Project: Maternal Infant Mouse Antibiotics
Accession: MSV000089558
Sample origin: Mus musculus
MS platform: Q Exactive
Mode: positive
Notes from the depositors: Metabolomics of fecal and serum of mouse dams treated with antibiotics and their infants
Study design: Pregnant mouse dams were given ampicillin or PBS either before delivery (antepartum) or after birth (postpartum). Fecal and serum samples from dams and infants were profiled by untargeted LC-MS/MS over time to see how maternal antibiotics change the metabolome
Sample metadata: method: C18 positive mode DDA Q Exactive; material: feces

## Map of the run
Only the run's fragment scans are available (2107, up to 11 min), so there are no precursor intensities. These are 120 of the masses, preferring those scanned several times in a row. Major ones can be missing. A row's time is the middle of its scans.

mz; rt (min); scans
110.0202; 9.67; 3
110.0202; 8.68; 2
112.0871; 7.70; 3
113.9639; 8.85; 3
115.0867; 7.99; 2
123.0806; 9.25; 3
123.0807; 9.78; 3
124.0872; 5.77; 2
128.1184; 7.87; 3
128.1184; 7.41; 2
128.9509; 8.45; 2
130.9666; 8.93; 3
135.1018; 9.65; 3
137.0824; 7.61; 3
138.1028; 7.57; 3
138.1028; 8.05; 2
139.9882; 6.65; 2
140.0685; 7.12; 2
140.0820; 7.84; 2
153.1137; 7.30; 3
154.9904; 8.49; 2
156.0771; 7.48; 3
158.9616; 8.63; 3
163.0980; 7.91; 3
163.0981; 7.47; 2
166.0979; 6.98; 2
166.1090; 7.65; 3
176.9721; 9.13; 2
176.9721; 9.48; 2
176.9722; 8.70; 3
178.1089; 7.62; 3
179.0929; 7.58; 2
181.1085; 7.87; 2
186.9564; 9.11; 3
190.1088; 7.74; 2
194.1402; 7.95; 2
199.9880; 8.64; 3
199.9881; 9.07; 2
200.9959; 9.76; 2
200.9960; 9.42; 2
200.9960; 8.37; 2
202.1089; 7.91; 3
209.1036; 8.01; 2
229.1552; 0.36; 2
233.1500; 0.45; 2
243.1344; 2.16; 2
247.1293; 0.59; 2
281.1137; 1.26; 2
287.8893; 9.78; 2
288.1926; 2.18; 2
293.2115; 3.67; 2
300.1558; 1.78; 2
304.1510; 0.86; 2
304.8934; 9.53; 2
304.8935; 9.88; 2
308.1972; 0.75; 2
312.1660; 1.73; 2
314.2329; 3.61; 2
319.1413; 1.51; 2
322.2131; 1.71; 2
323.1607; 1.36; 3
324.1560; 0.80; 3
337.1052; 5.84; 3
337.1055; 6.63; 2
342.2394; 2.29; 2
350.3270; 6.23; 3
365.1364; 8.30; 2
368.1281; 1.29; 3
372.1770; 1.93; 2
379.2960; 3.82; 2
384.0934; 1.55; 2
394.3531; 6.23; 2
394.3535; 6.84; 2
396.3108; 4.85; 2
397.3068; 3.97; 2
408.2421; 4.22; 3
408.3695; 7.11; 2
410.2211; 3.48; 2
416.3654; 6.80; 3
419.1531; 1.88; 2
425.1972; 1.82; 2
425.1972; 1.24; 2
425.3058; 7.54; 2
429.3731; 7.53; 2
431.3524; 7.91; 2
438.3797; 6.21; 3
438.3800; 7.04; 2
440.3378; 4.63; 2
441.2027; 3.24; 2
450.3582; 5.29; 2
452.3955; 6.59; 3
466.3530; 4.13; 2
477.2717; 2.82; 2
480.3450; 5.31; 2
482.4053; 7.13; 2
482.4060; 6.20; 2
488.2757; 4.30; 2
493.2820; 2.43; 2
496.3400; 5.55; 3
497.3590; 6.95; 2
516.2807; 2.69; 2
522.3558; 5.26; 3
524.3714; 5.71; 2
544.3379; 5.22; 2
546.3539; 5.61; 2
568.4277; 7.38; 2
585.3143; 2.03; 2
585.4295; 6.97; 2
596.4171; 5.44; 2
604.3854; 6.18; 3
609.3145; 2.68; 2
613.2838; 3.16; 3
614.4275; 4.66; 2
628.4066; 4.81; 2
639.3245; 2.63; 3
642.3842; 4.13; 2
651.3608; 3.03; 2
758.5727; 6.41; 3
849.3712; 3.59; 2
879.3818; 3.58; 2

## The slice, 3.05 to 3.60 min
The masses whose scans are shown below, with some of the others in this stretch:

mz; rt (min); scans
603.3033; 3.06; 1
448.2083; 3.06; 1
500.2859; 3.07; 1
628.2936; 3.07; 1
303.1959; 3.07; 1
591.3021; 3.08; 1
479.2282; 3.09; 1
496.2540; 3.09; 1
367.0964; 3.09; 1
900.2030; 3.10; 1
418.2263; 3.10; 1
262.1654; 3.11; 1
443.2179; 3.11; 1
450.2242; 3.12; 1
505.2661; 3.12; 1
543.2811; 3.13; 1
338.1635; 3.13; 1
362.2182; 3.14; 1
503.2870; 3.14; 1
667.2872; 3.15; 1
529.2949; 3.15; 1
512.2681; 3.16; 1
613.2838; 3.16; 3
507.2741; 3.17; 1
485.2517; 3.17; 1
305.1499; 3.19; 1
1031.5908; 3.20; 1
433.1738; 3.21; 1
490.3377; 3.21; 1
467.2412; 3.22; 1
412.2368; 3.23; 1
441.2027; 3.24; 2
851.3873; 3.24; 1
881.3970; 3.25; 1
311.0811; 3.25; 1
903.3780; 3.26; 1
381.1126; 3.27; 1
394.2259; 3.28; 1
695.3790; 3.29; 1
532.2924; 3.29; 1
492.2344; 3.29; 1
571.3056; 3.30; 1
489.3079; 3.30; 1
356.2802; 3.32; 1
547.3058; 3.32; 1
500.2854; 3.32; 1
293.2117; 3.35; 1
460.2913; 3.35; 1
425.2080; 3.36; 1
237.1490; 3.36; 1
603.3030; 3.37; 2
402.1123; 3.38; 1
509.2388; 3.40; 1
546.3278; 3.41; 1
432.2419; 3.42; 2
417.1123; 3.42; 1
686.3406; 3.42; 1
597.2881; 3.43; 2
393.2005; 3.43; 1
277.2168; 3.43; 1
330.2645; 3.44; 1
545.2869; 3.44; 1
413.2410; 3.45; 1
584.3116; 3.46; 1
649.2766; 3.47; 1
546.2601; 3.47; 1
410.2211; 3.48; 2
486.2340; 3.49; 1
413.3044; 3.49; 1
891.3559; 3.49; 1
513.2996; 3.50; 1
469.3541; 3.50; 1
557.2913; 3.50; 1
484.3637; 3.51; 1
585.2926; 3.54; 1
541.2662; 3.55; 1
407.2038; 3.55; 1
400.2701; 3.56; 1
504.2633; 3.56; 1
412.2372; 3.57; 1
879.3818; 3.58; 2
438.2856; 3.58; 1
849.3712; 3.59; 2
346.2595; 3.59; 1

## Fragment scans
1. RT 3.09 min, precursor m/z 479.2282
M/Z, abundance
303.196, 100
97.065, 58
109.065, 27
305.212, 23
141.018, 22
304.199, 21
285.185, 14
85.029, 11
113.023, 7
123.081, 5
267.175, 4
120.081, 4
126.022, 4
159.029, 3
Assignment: Likely formula C25H34O9 ([M+H]+, ion C25H35O9+). Class: Steroids and steroid derivatives.
Annotated peaks: 305.212 C19H29O3+; 303.196 C19H27O3+; 285.185 C19H25O2+; 267.175 C19H23O+; 141.018 C6H5O4+; 123.081 C8H11O+; 113.023 C5H5O3+; 109.065 C7H9O+; 97.065 C6H9O+; 85.029 C4H5O2+
Ranked candidates for C25H34O9 [M+H]+: 4-Hadg, CC12CCC3C(CCC4=C(OC5OC(C(=O)O)C(O)C(O)C5O)C(=O)CCC43C)C1CCC2=O: 0.07; CC12CCC(=O)C=C1CCC1C2CCC2(C)C(OC3OC(C(=O)O)C(O)C(O)C3O)C(=O)CC12 (in silico): 0.03; none of these: 0.90

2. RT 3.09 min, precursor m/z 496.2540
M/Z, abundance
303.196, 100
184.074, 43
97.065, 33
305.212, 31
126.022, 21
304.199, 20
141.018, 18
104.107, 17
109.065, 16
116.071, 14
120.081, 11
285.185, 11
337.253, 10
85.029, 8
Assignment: Elutes with scan 1, and together they fit one molecule, C25H34O9, as [M+H]+ there and [M+NH4]+ here. Without that clue: Small ions: 141.018 C6H5O4+, 120.081 C8H10N+, 116.071 C5H10NO2+, 109.065 C7H9O+, 104.107 C5H14NO+, 97.065 C6H9O+, 85.029 C4H5O2+. Commonly read as 104.107 (choline), though other structures fit. No confident formula. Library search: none.

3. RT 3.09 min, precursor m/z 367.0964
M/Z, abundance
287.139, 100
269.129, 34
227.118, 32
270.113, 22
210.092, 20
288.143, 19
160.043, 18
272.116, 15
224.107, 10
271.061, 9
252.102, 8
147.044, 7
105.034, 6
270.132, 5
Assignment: Likely formula C16H18N2O6S ([M+H]+, ion C16H19N2O6S+). This scan alone may not settle the call.
Annotated peaks: 287.139 C16H19N2O3+ (SO3 lost); 272.116 C15H16N2O3+•; 271.061 C15H11O5+; 270.113 C16H16NO3+ (H3NO3S lost); 269.129 C16H17N2O2+ (H2O4S lost); 227.118 C14H15N2O+; 224.107 C15H14NO+; 210.092 C14H12NO+; 160.043 C6H10NO2S+; 147.044 C9H7O2+; 105.034 C7H5O+
Ranked candidates for C16H18N2O6S [M+H]+: CC1(C)SC(C(NC(=O)C(=O)c2ccccc2)C(=O)O)NC1C(=O)O (in silico): 0.14; CC1(C)SC(C(=O)C(NC(=O)c2ccccc2)C(=O)O)NC1C(=O)O (in silico): 0.05; none of these: 0.81

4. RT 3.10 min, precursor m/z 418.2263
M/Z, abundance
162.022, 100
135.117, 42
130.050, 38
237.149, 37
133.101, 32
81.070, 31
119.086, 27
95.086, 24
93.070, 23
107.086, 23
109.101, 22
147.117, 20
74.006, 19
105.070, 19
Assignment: Likely formula C20H35NO6S ([M+H]+, ion C20H36NO6S+).
Annotated peaks: 237.149 C14H21O3+; 162.022 C5H8NO3S+; 147.117 C11H15+; 135.117 C10H15+; 133.101 C10H13+; 130.050 C5H8NO3+; 119.086 C9H11+; 109.101 C8H13+; 107.086 C8H11+; 105.070 C8H9+; 95.086 C7H11+; 93.070 C7H9+; 81.070 C6H9+; 74.006 C2H4NS+
Ranked candidates for C20H35NO6S [M+H]+: CC(=O)NC(CS(=O)CC=C(C)CCC=C(C)CCC(O)C(C)(C)O)C(=O)O (in silico): 0.15; none of these: 0.85

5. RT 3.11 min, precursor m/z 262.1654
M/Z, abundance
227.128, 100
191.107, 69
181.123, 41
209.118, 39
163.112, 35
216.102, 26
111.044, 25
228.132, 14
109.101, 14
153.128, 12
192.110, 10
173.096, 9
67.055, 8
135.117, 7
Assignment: Likely formula C12H20O5 ([M+NH4]+, ion C12H24NO5+).
Annotated peaks: 227.128 C12H19O4+ (H2O + NH3 lost); 209.118 C12H17O3+ (2 H2O + NH3 lost); 191.107 C12H15O2+; 181.123 C11H17O2+; 173.096 C12H13O+; 163.112 C11H15O+; 153.128 C10H17O+; 135.117 C10H15+; 111.044 C6H7O2+; 109.101 C8H13+; 67.055 C5H7+

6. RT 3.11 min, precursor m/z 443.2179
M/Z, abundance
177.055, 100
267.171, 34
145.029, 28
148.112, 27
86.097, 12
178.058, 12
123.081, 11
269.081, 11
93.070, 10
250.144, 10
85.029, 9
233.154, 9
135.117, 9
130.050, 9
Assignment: Composition C24H31N2O6+; not identified further. This scan alone may not settle the call.
Annotated peaks: 269.081 C16H13O4+; 267.171 C14H23N2O3+; 250.144 C14H20NO3+; 233.154 C15H21O2+; 177.055 C10H9O3+; 148.112 C10H14N+; 145.029 C9H5O2+; 135.117 C10H15+; 130.050 C5H8NO3+; 123.081 C8H11O+; 93.070 C7H9+; 86.097 C5H12N+; 85.029 C4H5O2+

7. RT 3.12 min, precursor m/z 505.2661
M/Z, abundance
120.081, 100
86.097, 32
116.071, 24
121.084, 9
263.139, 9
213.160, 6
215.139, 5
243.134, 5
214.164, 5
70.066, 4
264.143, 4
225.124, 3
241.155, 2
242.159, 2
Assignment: Composition C25H37N4O7+; not identified further. Class: Carboxylic acids and derivatives.
Annotated peaks: 263.139 C14H19N2O3+; 243.134 C11H19N2O4+; 215.139 C10H19N2O3+; 213.160 C11H21N2O2+; 120.081 C8H10N+; 116.071 C5H10NO2+; 86.097 C5H12N+; 70.066 C4H8N+

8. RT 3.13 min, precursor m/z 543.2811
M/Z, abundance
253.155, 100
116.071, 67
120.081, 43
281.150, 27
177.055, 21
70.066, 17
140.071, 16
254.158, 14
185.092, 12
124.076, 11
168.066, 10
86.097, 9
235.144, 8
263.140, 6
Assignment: Small ions: 168.066 C8H10NO3+, 140.071 C7H10NO2+, 124.076 C7H10NO+, 120.081 C8H10N+, 116.071 C5H10NO2+, 86.097 C5H12N+, 70.066 C4H8N+. Commonly read as 120.081 (phenylalanine immonium), 70.066 (proline immonium), though other structures fit. No confident formula. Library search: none.

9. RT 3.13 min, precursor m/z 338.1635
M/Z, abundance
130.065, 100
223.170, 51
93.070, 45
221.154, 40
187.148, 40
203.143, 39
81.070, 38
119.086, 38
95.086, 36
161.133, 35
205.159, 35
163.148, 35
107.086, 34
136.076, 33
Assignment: Ion formula probably C14H28NO6S+. This spectrum alone may not be enough to confirm it.
Annotated peaks: 163.148 C12H19+; 161.133 C12H17+; 136.076 C8H10NO+; 130.065 C9H8N+; 119.086 C9H11+; 107.086 C8H11+; 95.086 C7H11+; 93.070 C7H9+; 81.070 C6H9+
Ranked candidates for C14H27NO6S [M+H]+: O=C(O)CCCCCCCCCCC(=O)NCCS(=O)(=O)O (in silico): 0.10; none of these: 0.90

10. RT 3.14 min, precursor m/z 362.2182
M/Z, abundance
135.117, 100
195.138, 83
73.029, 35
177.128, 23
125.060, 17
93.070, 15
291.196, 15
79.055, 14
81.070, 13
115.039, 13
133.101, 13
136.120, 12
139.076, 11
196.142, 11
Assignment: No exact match. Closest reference: 2-[2-[(Z)-pent-2-enyl]-3-[3,4,5-trihydroxy-6-(hydroxymethyl)oxan-2-yl]oxycyclopentyl]acetic acid, CCC=CCC1C(CC(=O)O)CCC1OC1OC(CO)C(O)C(O)C1O ([M+NH4]+ 392.2279), shifted by -30.0106 (-CH2O). Likely C17H28O7, observed as [M+NH4]+. The formula is firmer than the structure.
Annotated peaks: 195.138 C12H19O2+; 177.128 C12H17O+; 139.076 C8H11O2+; 135.117 C10H15+; 133.101 C10H13+; 125.060 C7H9O2+; 115.039 C5H7O3+; 93.070 C7H9+; 81.070 C6H9+; 79.055 C6H7+

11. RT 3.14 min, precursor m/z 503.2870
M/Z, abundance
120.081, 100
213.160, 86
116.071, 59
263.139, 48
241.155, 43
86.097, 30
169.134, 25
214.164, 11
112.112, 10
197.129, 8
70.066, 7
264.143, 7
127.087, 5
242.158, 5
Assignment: Likely formula C26H38N4O6 ([M+H]+, ion C26H39N4O6+).
Annotated peaks: 263.139 C14H19N2O3+; 241.155 C12H21N2O3+; 213.160 C11H21N2O2+; 197.129 C10H17N2O2+; 169.134 C9H17N2O+; 127.087 C6H11N2O+; 120.081 C8H10N+; 116.071 C5H10NO2+; 112.112 C7H14N+; 86.097 C5H12N+; 70.066 C4H8N+

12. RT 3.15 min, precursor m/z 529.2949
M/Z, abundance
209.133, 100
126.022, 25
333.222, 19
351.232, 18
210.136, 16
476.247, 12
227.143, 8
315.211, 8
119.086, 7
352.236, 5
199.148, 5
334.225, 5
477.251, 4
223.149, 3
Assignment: Likely formula C26H41NO7S ([M+NH4]+, ion C26H45N2O7S+).
Annotated peaks: 476.247 C26H38NO5S+ (2 H2O + NH3 lost); 227.143 C16H19O+; 199.148 C15H19+; 126.022 C2H8NO3S+; 119.086 C9H11+

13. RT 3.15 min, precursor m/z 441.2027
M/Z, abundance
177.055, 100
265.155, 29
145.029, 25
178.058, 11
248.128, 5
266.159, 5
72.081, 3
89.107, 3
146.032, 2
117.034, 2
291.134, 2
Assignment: [M+H]+, C24H28N2O6, COc1cc(C=CC(=O)NCCCCNC(=O)C=Cc2ccc(O)c(OC)c2)ccc1O, Diferuloyl putrescine [level 2].
Annotated peaks: 291.134 C15H19N2O4+; 265.155 C14H21N2O3+; 248.128 C14H18NO3+; 177.055 C10H9O3+ feruloyl acylium; 145.029 C9H5O2+; 117.034 C8H5O+

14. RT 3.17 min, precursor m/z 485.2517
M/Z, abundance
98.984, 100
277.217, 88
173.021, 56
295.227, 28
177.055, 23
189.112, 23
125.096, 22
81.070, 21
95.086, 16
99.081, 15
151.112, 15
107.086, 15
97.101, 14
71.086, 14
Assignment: Small ions: 151.112 C10H15O+, 125.096 C8H13O+, 107.086 C8H11+, 99.081 C6H11O+, 97.101 C7H13+, 95.086 C7H11+, 81.070 C6H9+, 71.086 C5H11+. Formula candidates: C21H42O10P+, score 0.40; C26H38NaO7+, score 0.15. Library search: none.

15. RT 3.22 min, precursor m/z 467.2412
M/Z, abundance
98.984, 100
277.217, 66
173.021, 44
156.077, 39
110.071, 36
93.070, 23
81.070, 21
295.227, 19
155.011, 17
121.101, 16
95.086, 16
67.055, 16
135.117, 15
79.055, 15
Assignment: Small ions: 156.077 C6H10N3O2+, 135.117 C10H15+, 121.101 C9H13+, 110.071 C5H8N3+, 95.086 C7H11+, 93.070 C7H9+, 81.070 C6H9+, 79.055 C6H7+, 67.055 C5H7+. Commonly read as 110.071 (histidine immonium), though other structures fit. No confident formula. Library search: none.

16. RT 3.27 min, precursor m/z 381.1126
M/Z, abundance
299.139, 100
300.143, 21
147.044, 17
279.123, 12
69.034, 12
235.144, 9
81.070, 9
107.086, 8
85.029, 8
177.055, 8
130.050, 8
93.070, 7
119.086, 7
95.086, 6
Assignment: Small ions: 130.050 C5H8NO3+, 119.086 C9H11+, 107.086 C8H11+, 95.086 C7H11+, 93.070 C7H9+, 85.029 C4H5O2+, 81.070 C6H9+, 69.034 C4H5O+. Formula candidates: C17H21N2O6S+, score 0.29. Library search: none.

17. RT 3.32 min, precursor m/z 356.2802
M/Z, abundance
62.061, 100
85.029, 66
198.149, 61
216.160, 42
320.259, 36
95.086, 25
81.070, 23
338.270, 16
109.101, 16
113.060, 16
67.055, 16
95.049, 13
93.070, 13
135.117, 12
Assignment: A weak lead: NAE 18:2;O2, C20H37NO4, [M+H]+.
Annotated peaks: 338.270 C20H36NO3+ (H2O lost); 320.259 C20H34NO2+ (2 H2O lost); 216.160 C11H22NO3+; 198.149 C11H20NO2+; 135.117 C10H15+; 113.060 C6H9O2+; 109.101 C8H13+; 95.086 C7H11+; 95.049 C6H7O+; 93.070 C7H9+; 85.029 C4H5O2+; 81.070 C6H9+; 67.055 C5H7+; 62.061 C2H8NO+

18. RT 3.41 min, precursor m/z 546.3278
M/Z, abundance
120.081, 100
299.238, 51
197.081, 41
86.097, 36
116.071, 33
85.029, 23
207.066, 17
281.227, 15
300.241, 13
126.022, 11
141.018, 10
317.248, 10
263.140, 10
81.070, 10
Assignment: Composition C27H48NO10+; not identified further. This scan alone may not settle the call.
Annotated peaks: 317.248 C21H33O2+; 299.238 C21H31O+; 281.227 C21H29+; 207.066 C11H11O4+; 197.081 C10H13O4+; 141.018 C6H5O4+; 85.029 C4H5O2+; 81.070 C6H9+

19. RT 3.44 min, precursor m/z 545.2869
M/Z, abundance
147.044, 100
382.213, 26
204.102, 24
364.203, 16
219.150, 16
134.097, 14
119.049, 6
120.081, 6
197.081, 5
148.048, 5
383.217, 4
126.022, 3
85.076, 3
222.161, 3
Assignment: Small ions: 134.097 C9H12N+, 120.081 C8H10N+. No confident formula. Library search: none.

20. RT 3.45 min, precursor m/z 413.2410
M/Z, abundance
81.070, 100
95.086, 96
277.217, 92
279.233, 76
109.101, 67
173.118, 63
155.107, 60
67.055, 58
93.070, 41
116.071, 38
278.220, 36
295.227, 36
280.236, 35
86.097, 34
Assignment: Ion formula probably C18H38NO7S+. What was isolated is the M+1 isotope of that ion.

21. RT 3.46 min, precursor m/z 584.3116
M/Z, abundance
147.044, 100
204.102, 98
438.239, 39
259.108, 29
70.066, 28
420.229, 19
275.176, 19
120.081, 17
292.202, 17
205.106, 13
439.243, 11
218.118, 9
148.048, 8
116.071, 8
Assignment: Small ions: 120.081 C8H10N+, 116.071 C5H10NO2+, 70.066 C4H8N+. Commonly read as 120.081 (phenylalanine immonium), 70.066 (proline immonium), though other structures fit. No confident formula. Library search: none.

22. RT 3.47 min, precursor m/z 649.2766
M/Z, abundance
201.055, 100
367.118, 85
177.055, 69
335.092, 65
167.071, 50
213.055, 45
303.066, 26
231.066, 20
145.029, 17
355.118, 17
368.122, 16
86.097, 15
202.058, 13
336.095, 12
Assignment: Likely formula C35H40N2O10 ([M+H]+, ion C35H41N2O10+).
Annotated peaks: 367.118 C21H19O6+; 355.118 C20H19O6+; 335.092 C20H15O5+; 303.066 C19H11O4+; 231.066 C13H11O4+; 213.055 C13H9O3+; 201.055 C12H9O3+; 177.055 C10H9O3+; 167.071 C9H11O3+; 145.029 C9H5O2+; 86.097 C5H12N+
Ranked candidates for C35H40N2O10 [M+H]+: COc1cc(C=CC(=O)NCCCCNC(=O)C=Cc2cc(OC)c3c(c2)C(CO)C(c2cc(OC)c(O)c(OC)c2)O3)ccc1O (in silico): 0.10; none of these: 0.90

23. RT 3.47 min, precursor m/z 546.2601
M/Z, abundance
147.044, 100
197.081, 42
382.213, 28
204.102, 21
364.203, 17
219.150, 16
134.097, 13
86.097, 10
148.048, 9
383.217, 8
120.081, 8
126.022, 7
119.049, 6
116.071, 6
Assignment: Ion formula probably C31H36N3O6+.
Annotated peaks: 382.213 C22H28N3O3+; 364.203 C22H26N3O2+; 219.150 C13H19N2O+; 204.102 C12H14NO2+; 197.081 C10H13O4+; 147.044 C9H7O2+; 134.097 C9H12N+; 120.081 C8H10N+; 119.049 C8H7O+; 116.071 C5H10NO2+; 86.097 C5H12N+

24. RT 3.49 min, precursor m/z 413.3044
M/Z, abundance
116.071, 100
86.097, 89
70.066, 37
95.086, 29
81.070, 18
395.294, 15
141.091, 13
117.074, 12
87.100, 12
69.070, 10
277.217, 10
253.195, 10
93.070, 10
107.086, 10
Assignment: Mass differences fit H2O to 395.294. Small ions: 141.091 C8H13O2+, 116.071 C5H10NO2+, 107.086 C8H11+, 95.086 C7H11+, 93.070 C7H9+, 86.097 C5H12N+, 81.070 C6H9+, 70.066 C4H8N+, 69.070 C5H9+. Commonly read as 86.097 (leucine or isoleucine immonium), 70.066 (proline immonium), though other structures fit. No confident formula. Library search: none.

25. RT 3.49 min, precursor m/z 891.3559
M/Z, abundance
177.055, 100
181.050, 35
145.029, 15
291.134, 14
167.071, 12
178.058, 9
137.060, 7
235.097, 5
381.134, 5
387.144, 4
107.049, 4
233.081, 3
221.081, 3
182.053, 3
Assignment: Small ions: 167.071 C9H11O3+, 137.060 C8H9O2+. No confident formula. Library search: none.

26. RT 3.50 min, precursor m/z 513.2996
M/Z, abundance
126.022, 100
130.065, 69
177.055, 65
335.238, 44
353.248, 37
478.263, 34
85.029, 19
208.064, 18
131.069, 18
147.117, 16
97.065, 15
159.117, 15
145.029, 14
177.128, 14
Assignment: Ion formula probably C26H45N2O6S+. This ion alone may not settle the call.
Annotated peaks: 478.263 C26H40NO5S+ (H2O + NH3 lost); 208.064 C7H14NO4S+; 177.128 C12H17O+; 177.055 C10H9O3+; 159.117 C12H15+; 147.117 C11H15+; 145.029 C9H5O2+; 130.065 C9H8N+; 126.022 C2H8NO3S+; 97.065 C6H9O+; 85.029 C4H5O2+

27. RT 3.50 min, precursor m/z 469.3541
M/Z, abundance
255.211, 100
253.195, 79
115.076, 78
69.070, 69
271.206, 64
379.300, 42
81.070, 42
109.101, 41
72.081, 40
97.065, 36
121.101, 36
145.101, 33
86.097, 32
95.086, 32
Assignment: Small ions: 145.101 C11H13+, 121.101 C9H13+, 115.076 C6H11O2+, 109.101 C8H13+, 97.065 C6H9O+, 95.086 C7H11+, 86.097 C5H12N+, 81.070 C6H9+, 72.081 C4H10N+, 69.070 C5H9+. Commonly read as 86.097 (leucine or isoleucine immonium), though other structures fit. Formula candidates: C28H45N4O2+, score 0.49. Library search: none.

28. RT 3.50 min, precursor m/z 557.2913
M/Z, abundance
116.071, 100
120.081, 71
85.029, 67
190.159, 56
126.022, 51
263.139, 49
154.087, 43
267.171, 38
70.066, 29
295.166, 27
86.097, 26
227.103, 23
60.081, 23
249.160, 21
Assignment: Small ions: 154.087 C8H12NO2+, 120.081 C8H10N+, 116.071 C5H10NO2+, 86.097 C5H12N+, 85.029 C4H5O2+, 70.066 C4H8N+, 60.081 C3H10N+. Commonly read as 120.081 (phenylalanine immonium), 86.097 (leucine or isoleucine immonium), 85.029 (the acylcarnitine marker), though other structures fit. No confident formula. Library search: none.

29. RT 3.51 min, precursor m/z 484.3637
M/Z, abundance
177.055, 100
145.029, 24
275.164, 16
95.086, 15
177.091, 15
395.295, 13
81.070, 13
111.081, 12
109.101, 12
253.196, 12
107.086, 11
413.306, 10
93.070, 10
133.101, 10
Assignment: Ion formula probably C27H50NO6+.
Annotated peaks: 413.306 C27H41O3+; 395.295 C27H39O2+; 253.196 C19H25+; 177.091 C11H13O2+; 177.055 C10H9O3+; 145.029 C9H5O2+; 133.101 C10H13+; 111.081 C7H11O+; 109.101 C8H13+; 107.086 C8H11+; 95.086 C7H11+; 93.070 C7H9+; 81.070 C6H9+

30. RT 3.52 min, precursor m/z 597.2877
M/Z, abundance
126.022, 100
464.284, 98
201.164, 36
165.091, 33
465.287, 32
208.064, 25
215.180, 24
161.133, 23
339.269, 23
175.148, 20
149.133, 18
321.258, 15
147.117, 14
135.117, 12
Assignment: [M+NH4]+ of C26H45NO9S2; probably Taurochenodeoxycholic acid 3-sulfate, CC(CCC(=O)NCCS(=O)(=O)O)C1CCC2C3C(O)CC4CC(OS(=O)(=O)O)CCC4(C)C3CCC12C or a near isomer.
Annotated peaks: 339.269 C24H35O+; 215.180 C16H23+; 208.064 C7H14NO4S+; 201.164 C15H21+; 175.148 C13H19+; 165.091 C10H13O2+; 161.133 C12H17+; 149.133 C11H17+; 147.117 C11H15+; 135.117 C10H15+; 126.022 C2H8NO3S+
Ranked candidates for C26H45NO9S2 [M+NH4]+: Taurochenodeoxycholic acid 3-sulfate, CC(CCC(=O)NCCS(=O)(=O)O)C1CCC2C3C(O)CC4CC(OS(=O)(=O)O)CCC4(C)C3CCC12C: 0.38; Taurochenodeoxycholic acid 7-sulfate, CC(CCC(=O)NCCS(=O)(=O)O)C1CCC2C3C(OS(=O)(=O)O)CC4CC(O)CCC4(C)C3CCC12C: 0.12; taurodeoxycholic acid 3-sulfate, CC(CCC(=O)NCCS(=O)(=O)O)C1CCC2C3CCC4CC(OS(=O)(=O)O)CCC4(C)C3CC(O)C12C: 0.09; none of these: 0.41

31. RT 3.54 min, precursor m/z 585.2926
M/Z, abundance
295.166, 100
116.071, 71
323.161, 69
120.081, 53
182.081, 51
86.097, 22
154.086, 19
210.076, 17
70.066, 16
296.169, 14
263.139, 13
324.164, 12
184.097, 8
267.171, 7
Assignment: Likely formula C30H40N4O8 ([M+H]+, ion C30H41N4O8+).
Annotated peaks: 323.161 C16H23N2O5+; 295.166 C15H23N2O4+; 267.171 C14H23N2O3+; 263.139 C14H19N2O3+; 210.076 C10H12NO4+; 184.097 C9H14NO3+; 182.081 C9H12NO3+; 154.086 C8H12NO2+; 120.081 C8H10N+; 116.071 C5H10NO2+; 86.097 C5H12N+; 70.066 C4H8N+

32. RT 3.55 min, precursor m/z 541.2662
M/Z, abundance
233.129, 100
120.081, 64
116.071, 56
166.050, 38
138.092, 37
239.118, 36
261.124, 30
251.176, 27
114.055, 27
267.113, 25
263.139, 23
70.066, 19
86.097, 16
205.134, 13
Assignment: Small ions: 138.092 C8H12NO+, 120.081 C8H10N+, 116.071 C5H10NO2+, 114.055 C5H8NO2+, 86.097 C5H12N+, 70.066 C4H8N+. Commonly read as 120.081 (phenylalanine immonium), 86.097 (leucine or isoleucine immonium), 70.066 (proline immonium), though other structures fit. Formula candidates: C28H37N4O7+, score 0.27. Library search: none.

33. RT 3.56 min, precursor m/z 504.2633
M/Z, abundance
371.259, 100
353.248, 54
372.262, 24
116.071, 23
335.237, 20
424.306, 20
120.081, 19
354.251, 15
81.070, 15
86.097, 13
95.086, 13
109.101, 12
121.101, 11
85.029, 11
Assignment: Composition C24H42NO8S+; not identified further. This scan alone may not settle the call.

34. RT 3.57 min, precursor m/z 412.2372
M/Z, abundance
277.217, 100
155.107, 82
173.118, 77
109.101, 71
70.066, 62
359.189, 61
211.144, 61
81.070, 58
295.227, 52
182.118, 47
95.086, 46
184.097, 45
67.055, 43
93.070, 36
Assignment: Ion formula probably C18H38NO7S+. This ion alone may not settle the call.
Annotated peaks: 359.189 C18H31O5S+ (2 H2O + NH3 lost); 184.097 C9H14NO3+; 182.118 C10H16NO2+; 173.118 C9H17O3+; 155.107 C9H15O2+; 109.101 C8H13+; 95.086 C7H11+; 93.070 C7H9+; 81.070 C6H9+; 70.066 C4H8N+; 67.055 C5H7+

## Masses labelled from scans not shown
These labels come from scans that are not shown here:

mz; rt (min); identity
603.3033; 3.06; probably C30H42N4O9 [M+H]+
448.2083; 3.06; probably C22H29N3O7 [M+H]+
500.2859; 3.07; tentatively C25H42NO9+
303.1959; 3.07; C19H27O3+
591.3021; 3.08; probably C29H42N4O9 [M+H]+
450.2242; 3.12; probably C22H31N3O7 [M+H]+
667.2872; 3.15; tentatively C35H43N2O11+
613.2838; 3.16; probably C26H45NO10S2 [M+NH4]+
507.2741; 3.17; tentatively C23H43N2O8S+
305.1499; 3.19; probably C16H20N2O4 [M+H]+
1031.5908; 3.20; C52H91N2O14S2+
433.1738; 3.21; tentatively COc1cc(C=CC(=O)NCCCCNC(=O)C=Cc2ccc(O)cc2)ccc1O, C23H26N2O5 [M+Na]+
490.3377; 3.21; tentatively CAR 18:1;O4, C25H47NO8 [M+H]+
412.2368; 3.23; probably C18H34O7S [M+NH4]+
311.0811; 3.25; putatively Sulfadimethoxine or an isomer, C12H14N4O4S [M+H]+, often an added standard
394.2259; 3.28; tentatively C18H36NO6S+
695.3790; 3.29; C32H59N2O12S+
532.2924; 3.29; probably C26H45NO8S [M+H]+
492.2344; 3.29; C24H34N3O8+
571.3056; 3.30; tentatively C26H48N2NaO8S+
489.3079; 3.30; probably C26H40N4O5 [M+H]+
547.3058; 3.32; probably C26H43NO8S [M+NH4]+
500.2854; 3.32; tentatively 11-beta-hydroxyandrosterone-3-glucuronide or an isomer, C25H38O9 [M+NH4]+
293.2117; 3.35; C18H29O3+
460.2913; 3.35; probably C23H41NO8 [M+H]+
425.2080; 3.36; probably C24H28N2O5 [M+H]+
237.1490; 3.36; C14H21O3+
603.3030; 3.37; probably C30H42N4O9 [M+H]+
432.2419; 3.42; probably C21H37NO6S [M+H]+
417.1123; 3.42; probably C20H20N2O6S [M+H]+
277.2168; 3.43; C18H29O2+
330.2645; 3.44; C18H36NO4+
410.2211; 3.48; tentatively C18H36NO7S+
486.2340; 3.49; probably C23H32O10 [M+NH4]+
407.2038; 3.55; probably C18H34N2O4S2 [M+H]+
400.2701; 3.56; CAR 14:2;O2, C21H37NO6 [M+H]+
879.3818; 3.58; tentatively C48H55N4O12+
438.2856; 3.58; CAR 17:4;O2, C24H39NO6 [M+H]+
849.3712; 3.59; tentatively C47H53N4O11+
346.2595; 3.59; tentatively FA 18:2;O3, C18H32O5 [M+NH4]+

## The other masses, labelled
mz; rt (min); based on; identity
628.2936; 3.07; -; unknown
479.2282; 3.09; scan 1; probably C25H34O9 [M+H]+
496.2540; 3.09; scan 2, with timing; probably [M+NH4]+ of the molecule that gives 479.2282 (C25H34O9)
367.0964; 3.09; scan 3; probably C16H18N2O6S [M+H]+
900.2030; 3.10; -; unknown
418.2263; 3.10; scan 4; probably C20H35NO6S [M+H]+
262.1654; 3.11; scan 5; probably C12H20O5 [M+NH4]+
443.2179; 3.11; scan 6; probably C24H31N2O6+
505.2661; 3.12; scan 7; C25H37N4O7+
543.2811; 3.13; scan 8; unknown
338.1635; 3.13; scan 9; tentatively C14H28NO6S+
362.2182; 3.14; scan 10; probably C17H28O7 [M+NH4]+
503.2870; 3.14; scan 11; probably C26H38N4O6 [M+H]+
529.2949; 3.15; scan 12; probably C26H41NO7S [M+NH4]+
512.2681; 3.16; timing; probably [M+H]+ of the molecule that gives 529.2949 (C26H41NO7S)
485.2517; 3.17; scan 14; unknown
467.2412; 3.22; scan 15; unknown
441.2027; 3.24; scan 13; putatively Diferuloyl putrescine, C24H28N2O6 [M+H]+
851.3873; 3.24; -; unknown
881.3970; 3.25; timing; probably [2M+H]+ of the molecule that gives 441.2027 (putatively Diferuloyl putrescine)
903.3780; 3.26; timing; probably [2M+Na]+ of the molecule that gives 441.2027 (putatively Diferuloyl putrescine)
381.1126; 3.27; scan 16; unknown
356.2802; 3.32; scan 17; tentatively NAE 18:2;O2, C20H37NO4 [M+H]+
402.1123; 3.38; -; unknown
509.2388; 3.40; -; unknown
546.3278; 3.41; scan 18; probably C27H48NO10+
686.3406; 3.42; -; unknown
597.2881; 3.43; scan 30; likely Taurochenodeoxycholic acid 3-sulfate or an isomer, C26H45NO9S2 [M+NH4]+
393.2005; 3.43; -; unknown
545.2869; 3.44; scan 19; unknown
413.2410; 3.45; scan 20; perhaps an isotope peak of C18H38NO7S+
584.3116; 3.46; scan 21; unknown
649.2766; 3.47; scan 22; probably C35H40N2O10 [M+H]+
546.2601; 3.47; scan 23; tentatively C31H36N3O6+
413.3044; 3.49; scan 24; unknown
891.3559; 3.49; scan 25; unknown
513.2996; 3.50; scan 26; tentatively C26H45N2O6S+
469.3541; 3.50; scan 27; unknown
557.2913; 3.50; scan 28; unknown
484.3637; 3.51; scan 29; tentatively C27H50NO6+
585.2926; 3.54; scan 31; probably C30H40N4O8 [M+H]+
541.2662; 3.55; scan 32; unknown
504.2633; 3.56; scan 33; probably C24H42NO8S+
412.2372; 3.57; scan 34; tentatively C18H38NO7S+

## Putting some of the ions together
- At 3.09 min, 2 masses probably come from one molecule, C25H34O9: 479.2282 [M+H]+ and 496.2540 [M+NH4]+.
- At 3.15 min, 2 masses probably come from one molecule, C26H41NO7S: 529.2949 [M+NH4]+ and 512.2681 [M+H]+.
- At 3.24 min, 3 masses probably come from one molecule, putatively Diferuloyl putrescine (C24H28N2O6): 441.2027 [M+H]+, 881.3970 [2M+H]+ and 903.3780 [2M+Na]+.